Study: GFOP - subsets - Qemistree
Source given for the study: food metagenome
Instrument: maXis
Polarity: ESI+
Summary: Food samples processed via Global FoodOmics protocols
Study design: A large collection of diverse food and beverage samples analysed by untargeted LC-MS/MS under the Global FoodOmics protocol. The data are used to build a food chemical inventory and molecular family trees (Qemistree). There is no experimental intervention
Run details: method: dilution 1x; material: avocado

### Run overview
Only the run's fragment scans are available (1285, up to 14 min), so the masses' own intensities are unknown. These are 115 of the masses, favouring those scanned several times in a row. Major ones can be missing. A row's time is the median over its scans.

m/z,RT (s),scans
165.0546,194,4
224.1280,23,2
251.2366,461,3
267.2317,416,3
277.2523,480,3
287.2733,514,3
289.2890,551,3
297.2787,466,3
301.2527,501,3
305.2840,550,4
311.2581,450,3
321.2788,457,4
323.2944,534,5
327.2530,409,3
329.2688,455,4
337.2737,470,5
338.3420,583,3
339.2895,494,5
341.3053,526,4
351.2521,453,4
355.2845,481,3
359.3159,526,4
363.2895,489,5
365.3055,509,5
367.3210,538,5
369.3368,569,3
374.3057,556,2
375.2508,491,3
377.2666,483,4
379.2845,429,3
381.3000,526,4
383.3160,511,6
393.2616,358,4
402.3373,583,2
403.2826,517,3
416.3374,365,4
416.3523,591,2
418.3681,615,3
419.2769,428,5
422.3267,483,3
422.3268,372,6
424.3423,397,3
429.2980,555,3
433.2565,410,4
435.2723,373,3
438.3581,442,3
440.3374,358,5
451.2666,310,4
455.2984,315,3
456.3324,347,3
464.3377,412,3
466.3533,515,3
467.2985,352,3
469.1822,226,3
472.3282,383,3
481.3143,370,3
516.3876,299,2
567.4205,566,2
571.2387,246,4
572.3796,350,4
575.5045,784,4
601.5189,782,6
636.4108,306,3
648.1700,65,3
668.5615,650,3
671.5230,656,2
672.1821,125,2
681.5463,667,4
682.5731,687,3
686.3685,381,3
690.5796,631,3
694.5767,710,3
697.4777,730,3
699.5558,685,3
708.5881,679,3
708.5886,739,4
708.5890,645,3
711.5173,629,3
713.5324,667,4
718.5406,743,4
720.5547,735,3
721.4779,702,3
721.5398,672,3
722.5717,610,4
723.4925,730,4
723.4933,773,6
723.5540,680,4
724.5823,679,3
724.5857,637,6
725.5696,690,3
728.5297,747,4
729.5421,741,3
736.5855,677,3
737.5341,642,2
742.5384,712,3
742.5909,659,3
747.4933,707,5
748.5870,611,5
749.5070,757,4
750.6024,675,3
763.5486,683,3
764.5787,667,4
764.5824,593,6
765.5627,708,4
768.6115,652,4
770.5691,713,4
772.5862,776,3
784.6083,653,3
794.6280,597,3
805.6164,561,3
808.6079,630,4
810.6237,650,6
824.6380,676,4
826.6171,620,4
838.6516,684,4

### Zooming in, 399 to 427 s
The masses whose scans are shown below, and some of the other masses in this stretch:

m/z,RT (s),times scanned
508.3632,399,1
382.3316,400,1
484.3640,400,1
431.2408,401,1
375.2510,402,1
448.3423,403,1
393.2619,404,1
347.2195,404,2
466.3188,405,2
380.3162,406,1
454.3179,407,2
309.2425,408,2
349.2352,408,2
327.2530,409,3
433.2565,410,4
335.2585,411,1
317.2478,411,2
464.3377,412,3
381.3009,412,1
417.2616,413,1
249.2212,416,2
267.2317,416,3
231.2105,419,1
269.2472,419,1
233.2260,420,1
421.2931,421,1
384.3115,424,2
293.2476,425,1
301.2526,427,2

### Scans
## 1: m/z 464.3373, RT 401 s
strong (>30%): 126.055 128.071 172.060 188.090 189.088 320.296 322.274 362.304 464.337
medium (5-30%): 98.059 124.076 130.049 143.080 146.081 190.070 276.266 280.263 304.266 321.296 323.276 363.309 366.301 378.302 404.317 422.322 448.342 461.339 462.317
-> Tentative composition C27H46NO5+.
Peaks:
- 124.076: C7H10NO+
- 126.055: C6H8NO2+
- 128.071: C6H10NO2+
- 130.049: C5H8NO3+
- 146.081: C6H12NO3+
- 172.060: C7H10NO4+
- 320.296: C21H38NO+
- 322.274: C20H36NO2+
- 366.301: C22H40NO3+ (C5H6O2 lost)
- 378.302: C23H40NO3+ (C4H6O2 lost)
- 404.317: C25H42NO3+ (C2H4O2 lost)
- 464.337: C27H46NO5+ (precursor)

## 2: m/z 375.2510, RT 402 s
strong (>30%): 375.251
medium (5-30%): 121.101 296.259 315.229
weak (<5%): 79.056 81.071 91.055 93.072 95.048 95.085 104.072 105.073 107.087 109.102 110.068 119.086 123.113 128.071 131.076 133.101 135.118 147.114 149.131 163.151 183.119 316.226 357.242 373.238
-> Tentative composition C21H36NaO4+.
Peaks:
- 81.071: C6H9+
- 91.055: C7H7+
- 95.048: C4H8NaO+
- 95.085: C7H11+
- 109.102: C8H13+
- 119.086: C9H11+
- 133.101: C10H13+
- 315.229: C19H32NaO2+ (C2H4O2 lost)
- 375.251: C21H36NaO4+ (precursor)

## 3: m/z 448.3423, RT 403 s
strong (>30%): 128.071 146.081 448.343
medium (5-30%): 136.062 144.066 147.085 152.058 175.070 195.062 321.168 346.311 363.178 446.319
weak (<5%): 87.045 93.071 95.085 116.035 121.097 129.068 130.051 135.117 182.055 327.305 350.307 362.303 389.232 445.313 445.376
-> Tentative composition C27H46NO4+.
Peaks:
- 95.085: C7H11+
- 116.035: C4H6NO3+
- 128.071: C6H10NO2+
- 144.066: C6H10NO3+
- 146.081: C6H12NO3+
- 346.311: C23H40NO+
- 448.343: C27H46NO4+ (precursor)

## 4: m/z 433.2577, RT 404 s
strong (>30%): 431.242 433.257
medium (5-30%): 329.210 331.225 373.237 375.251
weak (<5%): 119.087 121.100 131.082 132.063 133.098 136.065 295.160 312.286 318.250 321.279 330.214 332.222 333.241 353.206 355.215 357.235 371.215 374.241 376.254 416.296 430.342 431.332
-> Tentative composition C23H38NaO6+. This scan alone may not settle the call.

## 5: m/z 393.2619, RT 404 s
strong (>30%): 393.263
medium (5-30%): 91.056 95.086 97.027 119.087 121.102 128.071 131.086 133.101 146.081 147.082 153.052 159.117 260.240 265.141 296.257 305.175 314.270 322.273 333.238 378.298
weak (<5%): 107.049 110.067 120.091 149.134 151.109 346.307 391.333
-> Tentative composition C21H38NaO5+. Another ion of the same compound would help confirm this.

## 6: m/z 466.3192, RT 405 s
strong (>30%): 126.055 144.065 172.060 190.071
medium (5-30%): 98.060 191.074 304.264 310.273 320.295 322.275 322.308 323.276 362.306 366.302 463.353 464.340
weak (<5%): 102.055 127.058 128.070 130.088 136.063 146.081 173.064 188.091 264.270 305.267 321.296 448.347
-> Fragments with one fitting formula: 144.065 C6H10NO3+, 98.060 C5H8NO+. Candidate ion formulas, none certain: C23H48NO6S+, score 0.44. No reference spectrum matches.

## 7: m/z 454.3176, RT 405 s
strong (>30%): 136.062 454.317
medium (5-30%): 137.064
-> Formula: undetermined. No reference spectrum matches.

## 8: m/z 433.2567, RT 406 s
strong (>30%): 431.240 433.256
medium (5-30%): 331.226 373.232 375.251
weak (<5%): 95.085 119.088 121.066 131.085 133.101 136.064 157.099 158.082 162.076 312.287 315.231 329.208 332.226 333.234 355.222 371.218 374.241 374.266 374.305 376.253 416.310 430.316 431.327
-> Tentative composition C23H38NaO6+.

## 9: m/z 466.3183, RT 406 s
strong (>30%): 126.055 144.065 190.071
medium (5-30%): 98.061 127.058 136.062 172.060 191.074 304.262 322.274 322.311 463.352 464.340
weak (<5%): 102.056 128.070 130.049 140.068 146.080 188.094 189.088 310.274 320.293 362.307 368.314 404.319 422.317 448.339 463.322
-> Fragments with one fitting formula: 136.062 C5H6N5+, 98.061 C5H8NO+. Formula: undetermined. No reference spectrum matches.

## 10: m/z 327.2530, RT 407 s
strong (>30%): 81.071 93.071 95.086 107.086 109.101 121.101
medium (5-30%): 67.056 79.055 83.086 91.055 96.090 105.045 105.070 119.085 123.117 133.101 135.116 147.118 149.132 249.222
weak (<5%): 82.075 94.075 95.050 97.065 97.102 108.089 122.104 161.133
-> Likely formula C19H34O4 ([M+H]+, ion C19H35O4+).
Peaks:
- 81.071: C6H9+
- 83.086: C6H11+
- 91.055: C7H7+
- 93.071: C7H9+
- 95.086: C7H11+
- 97.065: C6H9O+
- 105.070: C8H9+
- 107.086: C8H11+
- 109.101: C8H13+
- 119.085: C9H11+
- 123.117: C9H15+
- 133.101: C10H13+
- 147.118: C11H15+
- 149.132: C11H17+
- 249.222: C17H29O+ (C2H6O3 lost)

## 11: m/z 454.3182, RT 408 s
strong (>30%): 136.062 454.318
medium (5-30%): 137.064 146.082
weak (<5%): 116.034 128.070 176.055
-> Fragments with one fitting formula: 146.082 C6H12NO3+, 136.062 C5H6N5+. Formula: undetermined. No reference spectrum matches.

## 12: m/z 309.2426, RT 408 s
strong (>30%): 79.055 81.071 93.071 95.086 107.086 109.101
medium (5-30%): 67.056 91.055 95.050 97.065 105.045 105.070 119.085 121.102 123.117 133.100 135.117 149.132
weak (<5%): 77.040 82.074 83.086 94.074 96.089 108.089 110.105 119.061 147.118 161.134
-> Comes out with scan 10, and the two masses fit one molecule, C19H34O4, as [M+H]+ there and [M+H-H2O]+ here. That would make the ion C19H33O3+.
Peaks:
- 79.055: C6H7+
- 81.071: C6H9+
- 91.055: C7H7+
- 93.071: C7H9+
- 95.050: C6H7O+
- 95.086: C7H11+
- 97.065: C6H9O+
- 105.070: C8H9+
- 107.086: C8H11+
- 109.101: C8H13+
- 119.085: C9H11+
- 123.117: C9H15+
- 133.100: C10H13+
- 147.118: C11H15+
- 149.132: C11H17+
Ranked candidates for C19H34O4 [M+H-H2O]+:
- Avocadyne Acetate, C#CCCCCCCCCCCCC(O)CC(O)COC(C)=O 11%
- not listed 89%

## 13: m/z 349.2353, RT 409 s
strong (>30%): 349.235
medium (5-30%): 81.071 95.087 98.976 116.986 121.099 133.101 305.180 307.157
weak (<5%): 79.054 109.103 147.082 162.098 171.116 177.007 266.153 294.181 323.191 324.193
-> Appears at about the same time as scan 10, and the two masses fit one molecule, C19H34O4, as [M+H]+ there and [M+Na]+ here. The ion is then C19H34NaO4+.

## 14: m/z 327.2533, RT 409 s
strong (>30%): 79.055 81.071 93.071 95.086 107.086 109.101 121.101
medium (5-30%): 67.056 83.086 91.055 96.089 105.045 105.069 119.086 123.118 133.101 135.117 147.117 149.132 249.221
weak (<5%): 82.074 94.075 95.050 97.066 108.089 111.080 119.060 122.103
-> Likely formula C19H34O4 ([M+H]+, ion C19H35O4+).
Peaks:
- 79.055: C6H7+
- 81.071: C6H9+
- 83.086: C6H11+
- 91.055: C7H7+
- 93.071: C7H9+
- 95.086: C7H11+
- 105.069: C8H9+
- 107.086: C8H11+
- 109.101: C8H13+
- 119.086: C9H11+
- 133.101: C10H13+
- 147.117: C11H15+
- 149.132: C11H17+
- 249.221: C17H29O+ (C2H6O3 lost)

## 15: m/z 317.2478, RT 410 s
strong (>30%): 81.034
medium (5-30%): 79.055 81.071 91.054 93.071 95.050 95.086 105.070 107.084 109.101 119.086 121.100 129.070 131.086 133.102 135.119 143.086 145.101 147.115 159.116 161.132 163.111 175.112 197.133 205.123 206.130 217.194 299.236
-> Likely formula C21H32O2 ([M+H]+, ion C21H33O2+). This scan alone may not settle the call.
Peaks:
- 79.055: C6H7+
- 81.034: C5H5O+
- 81.071: C6H9+
- 91.054: C7H7+
- 95.050: C6H7O+
- 95.086: C7H11+
- 105.070: C8H9+
- 109.101: C8H13+
- 119.086: C9H11+
- 129.070: C10H9+
- 131.086: C10H11+
- 133.102: C10H13+
- 143.086: C11H11+
- 145.101: C11H13+
- 161.132: C12H17+
- 163.111: C11H15O+
- 175.112: C12H15O+
- 205.123: C13H17O2+
- 299.236: C21H31O+ (H2O lost)

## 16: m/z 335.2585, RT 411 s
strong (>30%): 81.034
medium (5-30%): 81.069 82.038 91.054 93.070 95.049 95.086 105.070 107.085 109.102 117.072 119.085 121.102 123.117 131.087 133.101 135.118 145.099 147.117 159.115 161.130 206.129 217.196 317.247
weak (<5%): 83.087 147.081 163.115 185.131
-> Likely formula C21H34O3 ([M+H]+, ion C21H35O3+).
Peaks:
- 81.034: C5H5O+
- 81.069: C6H9+
- 91.054: C7H7+
- 93.070: C7H9+
- 95.049: C6H7O+
- 95.086: C7H11+
- 105.070: C8H9+
- 107.085: C8H11+
- 109.102: C8H13+
- 123.117: C9H15+
- 133.101: C10H13+
- 147.081: C10H11O+
- 147.117: C11H15+
- 217.196: C16H25+
- 317.247: C21H33O2+ (H2O lost)

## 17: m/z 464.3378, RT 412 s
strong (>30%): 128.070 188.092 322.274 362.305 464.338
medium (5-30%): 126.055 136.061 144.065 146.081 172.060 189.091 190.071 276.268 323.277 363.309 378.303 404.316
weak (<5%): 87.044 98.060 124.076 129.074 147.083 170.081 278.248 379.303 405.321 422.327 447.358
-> Tentative composition C27H46NO5+. This scan alone may not settle the call.
Peaks:
- 87.044: C4H7O2+
- 98.060: C5H8NO+
- 124.076: C7H10NO+
- 126.055: C6H8NO2+
- 128.070: C6H10NO2+
- 136.061: C4H10NO4+
- 144.065: C6H10NO3+
- 146.081: C6H12NO3+
- 170.081: C8H12NO3+
- 172.060: C7H10NO4+
- 188.092: C8H14NO4+
- 189.091: C12H13O2+
- 190.071: C7H12NO5+
- 276.268: C19H34N+
- 322.274: C20H36NO2+
- 362.305: C23H40NO2+
- 404.316: C25H42NO3+ (C2H4O2 lost)
- 422.327: C25H44NO4+ (C2H2O lost)
- 464.338: C27H46NO5+ (precursor)

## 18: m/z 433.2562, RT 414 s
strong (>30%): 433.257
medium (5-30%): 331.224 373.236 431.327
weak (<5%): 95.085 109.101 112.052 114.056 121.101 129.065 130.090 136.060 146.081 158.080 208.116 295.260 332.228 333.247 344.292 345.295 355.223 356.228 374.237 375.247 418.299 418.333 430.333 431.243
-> The ion is C23H38NaO6+.

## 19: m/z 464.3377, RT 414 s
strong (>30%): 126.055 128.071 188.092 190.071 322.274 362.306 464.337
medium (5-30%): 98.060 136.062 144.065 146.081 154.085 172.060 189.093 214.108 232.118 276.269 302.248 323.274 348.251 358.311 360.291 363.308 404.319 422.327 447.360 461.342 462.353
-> Fragments with one fitting formula: 146.081 C6H12NO3+, 144.065 C6H10NO3+, 136.062 C5H6N5+, 128.071 C6H10NO2+, 126.055 C6H8NO2+, 98.060 C5H8NO+. Formula: undetermined. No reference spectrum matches.

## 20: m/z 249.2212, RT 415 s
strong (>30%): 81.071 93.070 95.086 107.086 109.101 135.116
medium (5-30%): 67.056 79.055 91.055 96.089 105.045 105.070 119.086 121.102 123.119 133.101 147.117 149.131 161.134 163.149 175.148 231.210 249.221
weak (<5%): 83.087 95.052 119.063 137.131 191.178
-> The ion is C17H29O+.
Peaks:
- 79.055: C6H7+
- 81.071: C6H9+
- 91.055: C7H7+
- 93.070: C7H9+
- 95.086: C7H11+
- 105.070: C8H9+
- 107.086: C8H11+
- 109.101: C8H13+
- 119.086: C9H11+
- 133.101: C10H13+
- 147.117: C11H15+
- 163.149: C12H19+ (C5H10O lost)
- 175.148: C13H19+ (C4H10O lost)
- 249.221: C17H29O+ (precursor)

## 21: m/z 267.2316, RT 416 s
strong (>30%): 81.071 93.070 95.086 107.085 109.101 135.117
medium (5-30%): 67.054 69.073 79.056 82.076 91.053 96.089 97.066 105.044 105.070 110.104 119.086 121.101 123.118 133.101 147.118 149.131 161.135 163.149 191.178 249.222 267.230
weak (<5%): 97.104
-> The ion is C17H31O2+.
Peaks:
- 67.054: C5H7+
- 81.071: C6H9+
- 93.070: C7H9+
- 95.086: C7H11+
- 105.070: C8H9+
- 109.101: C8H13+
- 119.086: C9H11+
- 133.101: C10H13+
- 163.149: C12H19+
- 249.222: C17H29O+ (H2O lost)
- 267.230: C17H31O2+ (precursor)

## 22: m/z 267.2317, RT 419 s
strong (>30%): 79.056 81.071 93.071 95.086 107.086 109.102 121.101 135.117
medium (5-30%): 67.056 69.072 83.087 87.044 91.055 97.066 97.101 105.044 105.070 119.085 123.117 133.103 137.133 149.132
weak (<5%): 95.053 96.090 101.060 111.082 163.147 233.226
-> The ion is C17H31O2+.
Peaks:
- 81.071: C6H9+
- 87.044: C4H7O2+
- 91.055: C7H7+
- 93.071: C7H9+
- 95.086: C7H11+
- 97.066: C6H9O+
- 97.101: C7H13+
- 101.060: C5H9O2+
- 105.070: C8H9+
- 107.086: C8H11+
- 109.102: C8H13+
- 111.082: C7H11O+
- 119.085: C9H11+
- 123.117: C9H15+
- 137.133: C10H17+
- 149.132: C11H17+

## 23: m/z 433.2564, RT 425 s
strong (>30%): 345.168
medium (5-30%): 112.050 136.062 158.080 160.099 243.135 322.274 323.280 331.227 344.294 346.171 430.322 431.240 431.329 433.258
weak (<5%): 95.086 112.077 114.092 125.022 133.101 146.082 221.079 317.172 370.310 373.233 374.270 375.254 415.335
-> The ion is C23H38NaO6+. This scan alone may not settle the call.
Peaks:
- 221.079: C10H14NaO4+
- 243.135: C14H20NaO2+
- 331.227: C21H31O3+
- 345.168: C18H26NaO5+ (C5H12O lost)
- 433.258: C23H38NaO6+ (precursor)

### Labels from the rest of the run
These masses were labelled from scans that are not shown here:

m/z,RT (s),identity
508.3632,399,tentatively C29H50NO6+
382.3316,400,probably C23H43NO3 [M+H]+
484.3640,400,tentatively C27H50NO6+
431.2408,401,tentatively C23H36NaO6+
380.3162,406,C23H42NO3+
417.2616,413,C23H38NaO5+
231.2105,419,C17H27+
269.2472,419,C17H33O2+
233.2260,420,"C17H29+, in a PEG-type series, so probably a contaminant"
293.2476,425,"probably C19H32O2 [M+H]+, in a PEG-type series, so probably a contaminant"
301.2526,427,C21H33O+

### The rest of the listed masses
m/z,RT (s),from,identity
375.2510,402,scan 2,tentatively C21H36NaO4+
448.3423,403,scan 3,tentatively C27H46NO4+
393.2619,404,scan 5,tentatively C21H38NaO5+
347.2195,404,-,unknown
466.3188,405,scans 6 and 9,unknown
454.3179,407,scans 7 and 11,unknown
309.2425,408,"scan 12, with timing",probably [M+H-H2O]+ of the molecule that gives 327.2530 (C19H34O4)
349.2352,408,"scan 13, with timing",probably [M+Na]+ of the molecule that gives 327.2530 (C19H34O4)
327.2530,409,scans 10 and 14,probably C19H34O4 [M+H]+
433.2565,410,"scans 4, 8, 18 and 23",tentatively C23H38NaO6+
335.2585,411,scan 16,probably C21H34O3 [M+H]+
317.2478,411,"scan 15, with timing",probably [M+H-H2O]+ of the molecule that gives 335.2585 (C21H34O3)
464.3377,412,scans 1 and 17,tentatively C27H46NO5+
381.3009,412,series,"probably a PEG-type polymer or detergent, one of a series with steps of C2H4O"
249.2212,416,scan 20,"C17H29O+, in a PEG-type series, so probably a contaminant"
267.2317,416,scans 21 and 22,C17H31O2+
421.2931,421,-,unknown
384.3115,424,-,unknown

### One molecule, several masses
- At 409 s, 3 masses probably come from one molecule, C19H34O4: 327.2530 [M+H]+, 349.2352 [M+Na]+ and 309.2425 [M+H-H2O]+.
- At 411 s, 2 masses probably come from one molecule, C21H34O3: 335.2585 [M+H]+ and 317.2478 [M+H-H2O]+.